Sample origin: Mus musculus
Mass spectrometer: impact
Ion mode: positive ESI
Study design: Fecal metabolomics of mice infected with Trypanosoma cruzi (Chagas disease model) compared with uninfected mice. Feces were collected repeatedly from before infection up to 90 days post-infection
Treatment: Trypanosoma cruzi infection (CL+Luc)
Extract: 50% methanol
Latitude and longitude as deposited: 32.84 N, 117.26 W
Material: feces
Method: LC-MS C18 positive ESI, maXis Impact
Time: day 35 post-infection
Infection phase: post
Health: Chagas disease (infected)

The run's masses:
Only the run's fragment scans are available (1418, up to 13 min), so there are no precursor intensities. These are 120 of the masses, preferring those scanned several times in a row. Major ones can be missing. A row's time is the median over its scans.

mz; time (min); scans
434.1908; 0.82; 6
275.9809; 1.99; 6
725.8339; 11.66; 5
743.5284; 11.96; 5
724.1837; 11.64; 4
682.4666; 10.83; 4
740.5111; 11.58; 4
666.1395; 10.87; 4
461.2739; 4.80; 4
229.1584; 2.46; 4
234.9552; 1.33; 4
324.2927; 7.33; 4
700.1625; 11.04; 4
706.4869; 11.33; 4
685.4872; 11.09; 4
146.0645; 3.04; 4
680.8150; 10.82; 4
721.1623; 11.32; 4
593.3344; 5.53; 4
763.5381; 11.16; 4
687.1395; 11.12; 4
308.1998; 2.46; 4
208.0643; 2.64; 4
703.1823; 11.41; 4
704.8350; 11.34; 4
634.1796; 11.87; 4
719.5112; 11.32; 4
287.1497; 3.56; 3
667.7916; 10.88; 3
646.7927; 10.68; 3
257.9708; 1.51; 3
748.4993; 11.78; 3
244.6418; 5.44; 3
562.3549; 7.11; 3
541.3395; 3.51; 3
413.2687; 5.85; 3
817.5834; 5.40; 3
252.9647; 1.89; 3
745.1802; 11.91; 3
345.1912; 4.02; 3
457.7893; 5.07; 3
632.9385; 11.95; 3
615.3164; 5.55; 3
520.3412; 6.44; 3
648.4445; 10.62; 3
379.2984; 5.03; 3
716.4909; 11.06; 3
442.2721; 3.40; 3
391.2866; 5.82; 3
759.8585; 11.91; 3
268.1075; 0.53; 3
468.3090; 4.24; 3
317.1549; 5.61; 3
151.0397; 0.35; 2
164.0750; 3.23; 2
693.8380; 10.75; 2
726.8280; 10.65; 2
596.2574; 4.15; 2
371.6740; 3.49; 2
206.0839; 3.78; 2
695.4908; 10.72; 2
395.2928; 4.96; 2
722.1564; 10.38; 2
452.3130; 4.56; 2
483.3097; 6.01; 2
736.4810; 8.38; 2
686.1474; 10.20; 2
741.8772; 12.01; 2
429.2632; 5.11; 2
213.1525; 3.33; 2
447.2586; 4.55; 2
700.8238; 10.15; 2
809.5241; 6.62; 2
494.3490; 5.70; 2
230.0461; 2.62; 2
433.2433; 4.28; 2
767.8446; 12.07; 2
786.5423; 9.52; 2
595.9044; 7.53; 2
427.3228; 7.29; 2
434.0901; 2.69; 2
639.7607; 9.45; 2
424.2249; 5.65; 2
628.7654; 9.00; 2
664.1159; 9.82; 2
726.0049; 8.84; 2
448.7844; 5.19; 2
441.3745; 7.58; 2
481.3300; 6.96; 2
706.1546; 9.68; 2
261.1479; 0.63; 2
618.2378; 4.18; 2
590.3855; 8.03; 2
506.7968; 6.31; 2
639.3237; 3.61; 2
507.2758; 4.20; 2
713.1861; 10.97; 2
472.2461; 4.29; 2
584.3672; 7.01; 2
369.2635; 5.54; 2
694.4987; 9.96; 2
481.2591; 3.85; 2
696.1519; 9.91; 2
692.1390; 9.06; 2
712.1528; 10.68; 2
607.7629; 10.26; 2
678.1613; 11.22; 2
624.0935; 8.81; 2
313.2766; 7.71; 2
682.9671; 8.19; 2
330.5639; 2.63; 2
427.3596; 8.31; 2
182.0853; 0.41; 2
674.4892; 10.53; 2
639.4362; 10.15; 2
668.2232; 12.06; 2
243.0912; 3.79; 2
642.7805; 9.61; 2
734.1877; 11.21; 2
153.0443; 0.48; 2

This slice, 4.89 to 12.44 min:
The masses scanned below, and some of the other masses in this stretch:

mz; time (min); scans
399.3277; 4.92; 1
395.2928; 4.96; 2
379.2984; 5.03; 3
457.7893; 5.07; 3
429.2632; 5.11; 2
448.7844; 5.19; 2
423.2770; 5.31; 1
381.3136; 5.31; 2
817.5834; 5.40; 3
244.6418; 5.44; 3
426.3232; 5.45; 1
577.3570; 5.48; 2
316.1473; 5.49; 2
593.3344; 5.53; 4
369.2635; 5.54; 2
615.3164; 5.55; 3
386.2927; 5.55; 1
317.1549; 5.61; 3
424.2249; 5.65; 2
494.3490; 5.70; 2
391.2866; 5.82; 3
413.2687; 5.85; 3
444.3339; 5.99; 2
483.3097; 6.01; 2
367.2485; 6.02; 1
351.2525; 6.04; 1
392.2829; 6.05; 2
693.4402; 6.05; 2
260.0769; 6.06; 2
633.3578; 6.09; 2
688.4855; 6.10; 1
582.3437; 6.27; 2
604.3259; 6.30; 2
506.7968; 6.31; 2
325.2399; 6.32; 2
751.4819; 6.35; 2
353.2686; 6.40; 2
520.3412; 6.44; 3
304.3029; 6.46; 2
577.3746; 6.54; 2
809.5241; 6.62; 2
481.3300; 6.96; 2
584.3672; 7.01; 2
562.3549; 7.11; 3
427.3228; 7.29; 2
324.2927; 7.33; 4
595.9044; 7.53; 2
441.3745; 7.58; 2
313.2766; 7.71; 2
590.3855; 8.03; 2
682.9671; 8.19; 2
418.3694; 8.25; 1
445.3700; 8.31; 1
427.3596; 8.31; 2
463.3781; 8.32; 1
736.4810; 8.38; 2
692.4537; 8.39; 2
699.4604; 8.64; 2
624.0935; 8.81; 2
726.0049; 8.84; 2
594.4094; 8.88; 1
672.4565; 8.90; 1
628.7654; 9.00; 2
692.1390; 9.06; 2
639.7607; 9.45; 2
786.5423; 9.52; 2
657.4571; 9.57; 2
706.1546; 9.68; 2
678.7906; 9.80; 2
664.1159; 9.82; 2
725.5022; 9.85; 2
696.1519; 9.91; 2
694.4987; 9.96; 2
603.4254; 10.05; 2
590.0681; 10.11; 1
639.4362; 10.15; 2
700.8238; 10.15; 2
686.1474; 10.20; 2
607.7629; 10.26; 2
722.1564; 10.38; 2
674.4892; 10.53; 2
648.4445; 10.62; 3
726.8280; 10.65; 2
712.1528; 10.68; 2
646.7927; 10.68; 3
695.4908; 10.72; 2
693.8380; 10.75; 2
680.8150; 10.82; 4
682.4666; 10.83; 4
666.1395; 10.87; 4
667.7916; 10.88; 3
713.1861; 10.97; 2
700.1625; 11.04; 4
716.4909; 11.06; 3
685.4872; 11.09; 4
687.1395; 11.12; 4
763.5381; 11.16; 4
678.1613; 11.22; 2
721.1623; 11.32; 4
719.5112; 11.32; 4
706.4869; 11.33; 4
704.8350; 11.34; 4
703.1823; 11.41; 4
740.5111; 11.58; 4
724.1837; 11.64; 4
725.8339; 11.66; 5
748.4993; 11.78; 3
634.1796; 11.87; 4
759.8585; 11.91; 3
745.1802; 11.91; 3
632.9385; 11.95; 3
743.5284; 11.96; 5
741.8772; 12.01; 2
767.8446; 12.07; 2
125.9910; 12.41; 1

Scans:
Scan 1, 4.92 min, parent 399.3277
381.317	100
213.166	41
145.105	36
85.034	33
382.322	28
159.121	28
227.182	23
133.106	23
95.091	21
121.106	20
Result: The ion is C27H43O2+. A better scan would help confirm this. Much of the strong signal is not assigned to this ion.

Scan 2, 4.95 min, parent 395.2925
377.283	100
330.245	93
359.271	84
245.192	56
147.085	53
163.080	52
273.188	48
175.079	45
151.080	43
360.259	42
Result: The ion is C22H39N2O4+. A better scan would help confirm this. Much of the strong signal is not assigned to this ion.

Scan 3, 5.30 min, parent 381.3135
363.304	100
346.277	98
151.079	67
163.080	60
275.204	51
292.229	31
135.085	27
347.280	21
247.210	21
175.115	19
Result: Ion formula probably C22H41N2O3+. A better scan would help confirm this. Much of the strong signal is not assigned to this ion.

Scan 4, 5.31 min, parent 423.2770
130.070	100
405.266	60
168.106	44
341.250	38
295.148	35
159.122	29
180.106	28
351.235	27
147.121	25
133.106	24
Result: The ion is C24H39O6+. A better scan would help confirm this. Much of the strong signal is not assigned to this ion.

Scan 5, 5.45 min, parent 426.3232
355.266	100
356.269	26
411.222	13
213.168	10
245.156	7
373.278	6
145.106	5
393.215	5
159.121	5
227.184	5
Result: [M+NH4]+ of C24H40O5; probably cholic acid, CC(CCC(=O)O)C1CCC2C3C(O)CC4CC(O)CCC4(C)C3CC(O)C12C or a near isomer. (p = 0.72). Likely class: Steroids and steroid derivatives. A better scan would help confirm this.
Possible structures for C24H40O5 [M+NH4]+ (probability):
  cholic acid, CC(CCC(=O)O)C1CCC2C3C(O)CC4CC(O)CCC4(C)C3CC(O)C12C (0.10)
  1,3,12-Trihydroxycholan-24-oic acid, CC(CCC(=O)O)C1CCC2C3CCC4CC(O)CC(O)C4(C)C3CC(O)C12C (0.05)
  CC(CCC(=O)O)C1CC(O)C2C3CCC4CC(O)CCC4(C)C3C(O)CC12C (0.03)
  not listed (0.82)
Assigned peaks:
  355.266: C24H35O2+
  373.278: C24H37O3+ (2 H2O + NH3 lost)

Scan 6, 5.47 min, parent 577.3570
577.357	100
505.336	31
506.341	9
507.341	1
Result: Likely formula C27H54O11 ([M+Na]+, ion C27H54NaO11+). (p = 0.84). Likely class: Organooxygen compounds. This ion alone may not settle the call.
Assigned peaks:
  505.336: C24H50NaO9+ (C3H4O2 lost)
  577.357: C27H54NaO11+ (precursor)

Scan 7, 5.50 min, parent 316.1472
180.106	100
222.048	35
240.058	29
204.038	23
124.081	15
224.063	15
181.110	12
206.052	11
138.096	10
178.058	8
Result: Reads as calcium adduct ion (CaC13H26NO5+). (p = 0.51)

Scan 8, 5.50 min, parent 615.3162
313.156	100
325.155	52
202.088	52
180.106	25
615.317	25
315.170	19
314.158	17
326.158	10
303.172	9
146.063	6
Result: Tentatively Urobilinogen, CCC1=C(C)C(Cc2[nH]c(Cc3[nH]c(CC4NC(=O)C(C)=C4CC)c(C)c3CCC(=O)O)c(CCC(=O)O)c2C)NC1=O (C33H44N4O6, [M+Na]+). (p = 0.68). Likely class: Tetrapyrroles and derivatives. A better scan would help confirm this.
Possible structures for C33H44N4O6 [M+Na]+ (probability):
  Urobilinogen, CCC1=C(C)C(Cc2[nH]c(Cc3[nH]c(CC4NC(=O)C(C)=C4CC)c(C)c3CCC(=O)O)c(CCC(=O)O)c2C)NC1=O (0.68)
  CCC1=C(C)C(Cc2[nH]c(Cc3[nH]c(CC4NC(=O)C(CC)=C4C)c(C)c3CCC(=O)O)c(CCC(=O)O)c2C)NC1=O (0.07)
  not listed (0.25)
Assigned peaks:
  202.088: C12H12NO2+
  615.317: C33H44N4NaO6+ (precursor)

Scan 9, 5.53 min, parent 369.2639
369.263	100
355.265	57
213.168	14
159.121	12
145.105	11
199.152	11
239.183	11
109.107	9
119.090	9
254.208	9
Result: Ion formula probably C21H37O5+. This ion alone may not settle the call.

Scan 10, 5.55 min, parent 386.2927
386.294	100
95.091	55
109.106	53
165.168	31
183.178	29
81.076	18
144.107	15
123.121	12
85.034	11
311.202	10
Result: Ion formula probably C21H40NO5+. A better scan would help confirm this. Much of the strong signal is not assigned to this ion.

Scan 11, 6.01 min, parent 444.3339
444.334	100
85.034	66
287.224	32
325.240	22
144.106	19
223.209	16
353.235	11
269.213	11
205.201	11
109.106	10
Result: Ion formula probably C24H46NO6+.

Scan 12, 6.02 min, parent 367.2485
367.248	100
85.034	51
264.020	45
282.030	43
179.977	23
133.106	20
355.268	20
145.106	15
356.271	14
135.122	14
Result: Ion formula probably C21H35O5+. Much of the strong signal is not assigned to this ion.

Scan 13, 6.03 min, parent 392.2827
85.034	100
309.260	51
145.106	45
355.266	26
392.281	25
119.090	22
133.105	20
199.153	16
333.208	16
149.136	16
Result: Ion formula probably C23H38NO4+. A better scan would help confirm this. Much of the strong signal is not assigned to this ion.

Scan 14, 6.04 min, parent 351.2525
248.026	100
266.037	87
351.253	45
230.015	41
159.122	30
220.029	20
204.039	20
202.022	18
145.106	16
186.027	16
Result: Ion formula probably C21H35O4+. This spectrum alone may not be enough to confirm it. Much of the strong signal is not assigned to this ion.

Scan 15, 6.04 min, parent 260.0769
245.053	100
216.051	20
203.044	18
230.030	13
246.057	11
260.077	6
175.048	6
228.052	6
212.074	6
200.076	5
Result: Ranked ion formulas (unconfirmed): C10H14NO7+ 0.66. If right, neutral C10H13NO7, [M+H]+. If C10H14NO7+: assigned product ions: 230.030 C8H8NO7+, 228.052 C9H10NO6+, 216.051 C8H10NO6+.

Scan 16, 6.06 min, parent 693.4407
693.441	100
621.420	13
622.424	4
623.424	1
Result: Likely formula C33H66O13 ([M+Na]+, ion C33H66NaO13+). This ion alone may not settle the call. (p = 0.87)

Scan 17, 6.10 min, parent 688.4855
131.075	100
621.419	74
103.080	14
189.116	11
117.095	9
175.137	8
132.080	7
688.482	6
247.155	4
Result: Appears at about the same time as scan 16, and together they fit one molecule, C33H66O13, as [M+Na]+ there and [M+NH4]+ here. The ion is then C33H70NO13+.
Assigned peaks:
  189.116: C12H15NO+•
  247.155: C12H23O5+
  688.482: C33H70NO13+ (precursor)

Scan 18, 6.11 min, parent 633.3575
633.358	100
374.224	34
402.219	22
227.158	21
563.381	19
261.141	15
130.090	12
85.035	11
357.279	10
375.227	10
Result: Not annotated.

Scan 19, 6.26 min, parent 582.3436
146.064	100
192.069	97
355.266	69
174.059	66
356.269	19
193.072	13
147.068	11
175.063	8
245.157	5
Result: The ion is C34H48NO7+. A better scan would help confirm this. Much of the strong signal is not assigned to this ion.

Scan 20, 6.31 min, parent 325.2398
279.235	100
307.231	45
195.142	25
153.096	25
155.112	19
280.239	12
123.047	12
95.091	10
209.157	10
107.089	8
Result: Ion formula probably C19H33O4+. (p = 0.74).
Assigned peaks:
  279.235: C18H31O2+ (CH2O2 lost)
  307.231: C19H31O3+ (H2O lost)

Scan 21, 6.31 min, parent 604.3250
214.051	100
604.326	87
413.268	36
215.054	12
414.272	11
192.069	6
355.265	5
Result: Ion formula probably C34H47NNaO7+. (p = 0.64).
Possible structures for C34H47NO7 [M+Na]+ (probability):
  CC(CCC(=O)O)C1CCC2C3C(O)CC4CC(OC(=O)CC5C(=O)Nc6ccccc65)CCC4(C)C3CC(O)C12C (in silico) (0.23)
  not listed (0.77)
Assigned peaks:
  214.051: C12H8NO3+
  413.268: C24H38NaO4+
  604.326: C34H47NNaO7+ (precursor)

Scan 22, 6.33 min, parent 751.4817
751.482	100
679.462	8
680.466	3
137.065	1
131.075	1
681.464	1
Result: Ion formula probably C36H72NaO14+. This ion alone may not settle the call. (p = 0.75)

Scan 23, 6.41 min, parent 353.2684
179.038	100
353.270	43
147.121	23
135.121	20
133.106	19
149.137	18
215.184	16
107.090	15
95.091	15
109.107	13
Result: Ion formula probably C21H37O4+. A better scan would help confirm this. Much of the strong signal is not assigned to this ion.

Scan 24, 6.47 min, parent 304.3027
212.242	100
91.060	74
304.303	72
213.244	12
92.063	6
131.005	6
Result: The ion is C21H38N+. A better scan would help confirm this. Much of the strong signal is not assigned to this ion.

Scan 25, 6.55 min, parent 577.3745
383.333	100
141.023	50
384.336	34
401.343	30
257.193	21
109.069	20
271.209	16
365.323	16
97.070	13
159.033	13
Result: Likely formula C33H52O8 ([M+H]+, ion C33H53O8+). (p = 0.87). Likely class: Steroids and steroid derivatives.
Assigned peaks:
  257.193: C18H25O+
  271.209: C19H27O+
  365.323: C27H41+
  383.333: C27H43O+
  401.343: C27H45O2+

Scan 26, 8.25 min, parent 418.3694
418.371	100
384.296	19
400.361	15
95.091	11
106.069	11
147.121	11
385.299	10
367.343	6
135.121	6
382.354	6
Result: Ion formula probably C27H48NO2+.

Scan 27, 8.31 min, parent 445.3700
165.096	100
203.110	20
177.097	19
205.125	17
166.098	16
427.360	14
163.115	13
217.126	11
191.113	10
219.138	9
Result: The ion is C29H49O3+. A better scan would help confirm this. Much of the strong signal is not assigned to this ion.

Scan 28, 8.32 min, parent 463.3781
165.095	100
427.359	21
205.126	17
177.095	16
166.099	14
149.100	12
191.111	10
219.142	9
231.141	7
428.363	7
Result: Ion formula probably C29H51O4+. This ion alone may not settle the call. Much of the strong signal is not assigned to this ion.

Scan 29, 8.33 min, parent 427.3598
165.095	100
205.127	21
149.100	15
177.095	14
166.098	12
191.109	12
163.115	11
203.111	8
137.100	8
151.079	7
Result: The ion is C29H47O2+. A better scan would help confirm this. Much of the strong signal is not assigned to this ion.

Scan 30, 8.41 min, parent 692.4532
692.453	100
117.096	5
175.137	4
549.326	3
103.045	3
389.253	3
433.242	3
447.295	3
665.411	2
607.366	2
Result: No confident match or formula.

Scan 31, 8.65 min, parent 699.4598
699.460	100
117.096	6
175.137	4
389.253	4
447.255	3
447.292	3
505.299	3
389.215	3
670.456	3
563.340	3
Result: No annotation.

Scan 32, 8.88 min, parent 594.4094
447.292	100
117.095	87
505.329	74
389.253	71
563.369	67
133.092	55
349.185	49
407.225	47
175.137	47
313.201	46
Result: Losses from the precursor: CH5N to 563.369.

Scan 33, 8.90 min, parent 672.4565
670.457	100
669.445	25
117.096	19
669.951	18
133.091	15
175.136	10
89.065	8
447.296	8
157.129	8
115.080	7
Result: Ion formula probably C32H66NO13+. This spectrum alone may not be enough to confirm it. Much of the strong signal is not assigned to this ion.

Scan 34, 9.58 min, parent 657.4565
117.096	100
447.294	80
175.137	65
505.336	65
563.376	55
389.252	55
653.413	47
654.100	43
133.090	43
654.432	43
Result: Ion formula probably C34H66NaO10+. This spectrum alone may not be enough to confirm it. Much of the strong signal is not assigned to this ion.

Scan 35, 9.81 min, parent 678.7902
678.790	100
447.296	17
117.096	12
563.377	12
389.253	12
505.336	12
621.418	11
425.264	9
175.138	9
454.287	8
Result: Unknown.

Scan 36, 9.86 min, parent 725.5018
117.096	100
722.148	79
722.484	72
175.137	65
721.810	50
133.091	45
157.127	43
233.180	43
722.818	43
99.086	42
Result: No confident match or formula.

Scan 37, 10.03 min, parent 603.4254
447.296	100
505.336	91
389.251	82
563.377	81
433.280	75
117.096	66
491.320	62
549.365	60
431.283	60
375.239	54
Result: Not annotated.

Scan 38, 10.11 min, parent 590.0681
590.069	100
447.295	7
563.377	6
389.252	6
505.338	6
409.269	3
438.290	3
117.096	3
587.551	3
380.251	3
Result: Likely inorganic or metal-containing ion. A better scan would help confirm this. (p = 0.78)

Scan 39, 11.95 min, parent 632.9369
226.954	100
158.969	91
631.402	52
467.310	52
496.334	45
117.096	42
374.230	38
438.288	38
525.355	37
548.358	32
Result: Likely inorganic or metal-containing ion. A better scan would help confirm this. (p = 0.78)

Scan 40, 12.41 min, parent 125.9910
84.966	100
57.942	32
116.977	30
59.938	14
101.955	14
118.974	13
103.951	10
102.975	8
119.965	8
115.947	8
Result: Likely inorganic or metal-containing ion. (p = 0.80)

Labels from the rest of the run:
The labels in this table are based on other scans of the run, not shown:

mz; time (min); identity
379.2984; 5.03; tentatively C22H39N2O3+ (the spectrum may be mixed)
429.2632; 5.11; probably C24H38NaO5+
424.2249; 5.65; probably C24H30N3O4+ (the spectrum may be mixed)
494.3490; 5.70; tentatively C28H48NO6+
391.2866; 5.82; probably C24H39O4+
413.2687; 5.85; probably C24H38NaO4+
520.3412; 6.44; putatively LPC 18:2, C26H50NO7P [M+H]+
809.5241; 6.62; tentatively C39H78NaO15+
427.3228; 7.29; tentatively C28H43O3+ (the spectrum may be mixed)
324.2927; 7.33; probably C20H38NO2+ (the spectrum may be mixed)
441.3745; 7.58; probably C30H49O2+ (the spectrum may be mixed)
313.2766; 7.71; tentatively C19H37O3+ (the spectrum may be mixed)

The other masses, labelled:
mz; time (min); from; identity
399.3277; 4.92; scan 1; probably C27H43O2+ (the spectrum may be mixed)
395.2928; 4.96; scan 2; probably C22H39N2O4+ (the spectrum may be mixed)
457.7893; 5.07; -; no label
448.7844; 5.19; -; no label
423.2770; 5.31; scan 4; probably C24H39O6+ (the spectrum may be mixed)
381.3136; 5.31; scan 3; tentatively C22H41N2O3+ (the spectrum may be mixed)
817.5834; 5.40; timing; probably [2M+H]+ of the molecule that gives 426.3232 (likely cholic acid or an isomer)
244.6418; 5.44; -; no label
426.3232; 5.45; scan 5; likely cholic acid or an isomer, C24H40O5 [M+NH4]+
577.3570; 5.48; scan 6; probably C27H54O11 [M+Na]+
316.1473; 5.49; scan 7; probably a calcium adduct ion
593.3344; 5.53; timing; probably [M+H]+ of the molecule that gives 615.3164 (tentatively Urobilinogen)
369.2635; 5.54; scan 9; tentatively C21H37O5+
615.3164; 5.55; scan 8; tentatively Urobilinogen, C33H44N4O6 [M+Na]+
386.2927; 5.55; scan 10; tentatively C21H40NO5+ (the spectrum may be mixed)
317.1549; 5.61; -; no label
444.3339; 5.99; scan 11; tentatively C24H46NO6+
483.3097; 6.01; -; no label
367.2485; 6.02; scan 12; tentatively C21H35O5+ (the spectrum may be mixed)
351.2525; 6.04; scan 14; tentatively C21H35O4+ (the spectrum may be mixed)
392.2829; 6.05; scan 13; tentatively C23H38NO4+ (the spectrum may be mixed)
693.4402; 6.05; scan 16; probably C33H66O13 [M+Na]+
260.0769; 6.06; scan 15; no label
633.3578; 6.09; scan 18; no label
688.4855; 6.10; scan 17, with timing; probably [M+NH4]+ of the molecule that gives 693.4402 (C33H66O13)
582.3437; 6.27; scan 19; probably C34H48NO7+ (the spectrum may be mixed)
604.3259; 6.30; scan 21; tentatively C34H47NNaO7+
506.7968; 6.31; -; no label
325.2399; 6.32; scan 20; tentatively C19H33O4+
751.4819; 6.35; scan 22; tentatively C36H72NaO14+
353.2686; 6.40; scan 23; tentatively C21H37O4+ (the spectrum may be mixed)
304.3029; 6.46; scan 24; probably C21H38N+ (the spectrum may be mixed)
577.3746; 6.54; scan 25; probably C33H52O8 [M+H]+
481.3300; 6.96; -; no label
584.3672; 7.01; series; likely an ethoxylated polymer, one of a series with steps of C2H4O
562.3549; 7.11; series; likely an ethoxylated polymer, one of a series with steps of C2H4O
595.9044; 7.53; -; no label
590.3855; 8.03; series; likely an ethoxylated polymer, one of a series with steps of C2H4O
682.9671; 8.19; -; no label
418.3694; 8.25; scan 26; tentatively C27H48NO2+
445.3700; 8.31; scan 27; probably C29H49O3+ (the spectrum may be mixed)
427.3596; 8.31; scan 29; probably C29H47O2+ (the spectrum may be mixed)
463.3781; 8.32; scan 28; tentatively C29H51O4+ (the spectrum may be mixed)
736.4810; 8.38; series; likely an ethoxylated polymer, one of a series with steps of C2H4O
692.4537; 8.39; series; likely an ethoxylated polymer, one of a series with steps of C2H4O
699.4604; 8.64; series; likely an ethoxylated polymer, one of a series with steps of C2H4O
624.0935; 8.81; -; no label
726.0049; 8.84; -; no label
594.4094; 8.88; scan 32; no label
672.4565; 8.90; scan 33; tentatively C32H66NO13+ (the spectrum may be mixed)
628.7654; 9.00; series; likely an ethoxylated polymer, one of a series with steps of C2H4O
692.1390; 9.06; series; likely an ethoxylated polymer, one of a series with steps of C2H4O
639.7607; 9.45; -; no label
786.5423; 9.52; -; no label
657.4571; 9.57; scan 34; tentatively C34H66NaO10+ (the spectrum may be mixed), in a PEG-type series, so probably a contaminant
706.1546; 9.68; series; likely an ethoxylated polymer, one of a series with steps of C2H4O
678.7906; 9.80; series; likely an ethoxylated polymer, one of a series with steps of C2H4O
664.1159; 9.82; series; likely an ethoxylated polymer, one of a series with steps of C2H4O
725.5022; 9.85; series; likely an ethoxylated polymer, one of a series with steps of C2H4O
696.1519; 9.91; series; likely an ethoxylated polymer, one of a series with steps of C2H4O
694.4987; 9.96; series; likely an ethoxylated polymer, one of a series with steps of C2H4O
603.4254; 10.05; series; likely an ethoxylated polymer, one of a series with steps of C2H4O
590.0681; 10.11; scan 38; probably an inorganic or metal-containing ion
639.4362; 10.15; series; likely an ethoxylated polymer, one of a series with steps of C2H4O
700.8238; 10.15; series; likely an ethoxylated polymer, one of a series with steps of C2H4O
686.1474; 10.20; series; likely an ethoxylated polymer, one of a series with steps of C2H4O
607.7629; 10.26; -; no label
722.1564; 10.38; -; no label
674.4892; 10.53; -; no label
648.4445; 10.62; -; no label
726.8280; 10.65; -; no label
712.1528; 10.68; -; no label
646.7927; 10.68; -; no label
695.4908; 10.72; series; likely an ethoxylated polymer, one of a series with steps of C2H4O
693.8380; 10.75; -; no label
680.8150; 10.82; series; likely an ethoxylated polymer, one of a series with steps of C2H4O
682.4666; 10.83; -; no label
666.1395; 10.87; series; likely an ethoxylated polymer, one of a series with steps of C2H4O
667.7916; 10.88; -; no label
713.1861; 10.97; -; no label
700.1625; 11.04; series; likely an ethoxylated polymer, one of a series with steps of C2H4O
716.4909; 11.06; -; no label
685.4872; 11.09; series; likely an ethoxylated polymer, one of a series with steps of C2H4O
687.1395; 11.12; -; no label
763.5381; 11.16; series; likely an ethoxylated polymer, one of a series with steps of C2H4O
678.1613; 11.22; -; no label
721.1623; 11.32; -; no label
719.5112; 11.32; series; likely an ethoxylated polymer, one of a series with steps of C2H4O
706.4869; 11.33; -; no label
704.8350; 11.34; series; likely an ethoxylated polymer, one of a series with steps of C2H4O
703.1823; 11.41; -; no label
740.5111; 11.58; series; likely an ethoxylated polymer, one of a series with steps of C2H4O
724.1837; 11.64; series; likely an ethoxylated polymer, one of a series with steps of C2H4O
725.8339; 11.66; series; likely an ethoxylated polymer, one of a series with steps of C2H4O
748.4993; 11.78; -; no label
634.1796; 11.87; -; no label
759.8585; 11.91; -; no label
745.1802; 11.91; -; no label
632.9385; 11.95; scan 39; probably an inorganic or metal-containing ion
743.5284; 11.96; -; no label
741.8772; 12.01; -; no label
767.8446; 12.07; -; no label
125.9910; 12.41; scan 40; probably an inorganic or metal-containing ion

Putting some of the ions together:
- At 5.45 min, 2 masses probably come from one molecule, likely cholic acid or an isomer (C24H40O5): 426.3232 [M+NH4]+ and 817.5834 [2M+H]+.
- At 5.55 min, 2 masses probably come from one molecule, tentatively Urobilinogen (C33H44N4O6): 615.3164 [M+Na]+ and 593.3344 [M+H]+.
- At 6.05 min, 2 masses probably come from one molecule, C33H66O13: 693.4402 [M+Na]+ and 688.4855 [M+NH4]+.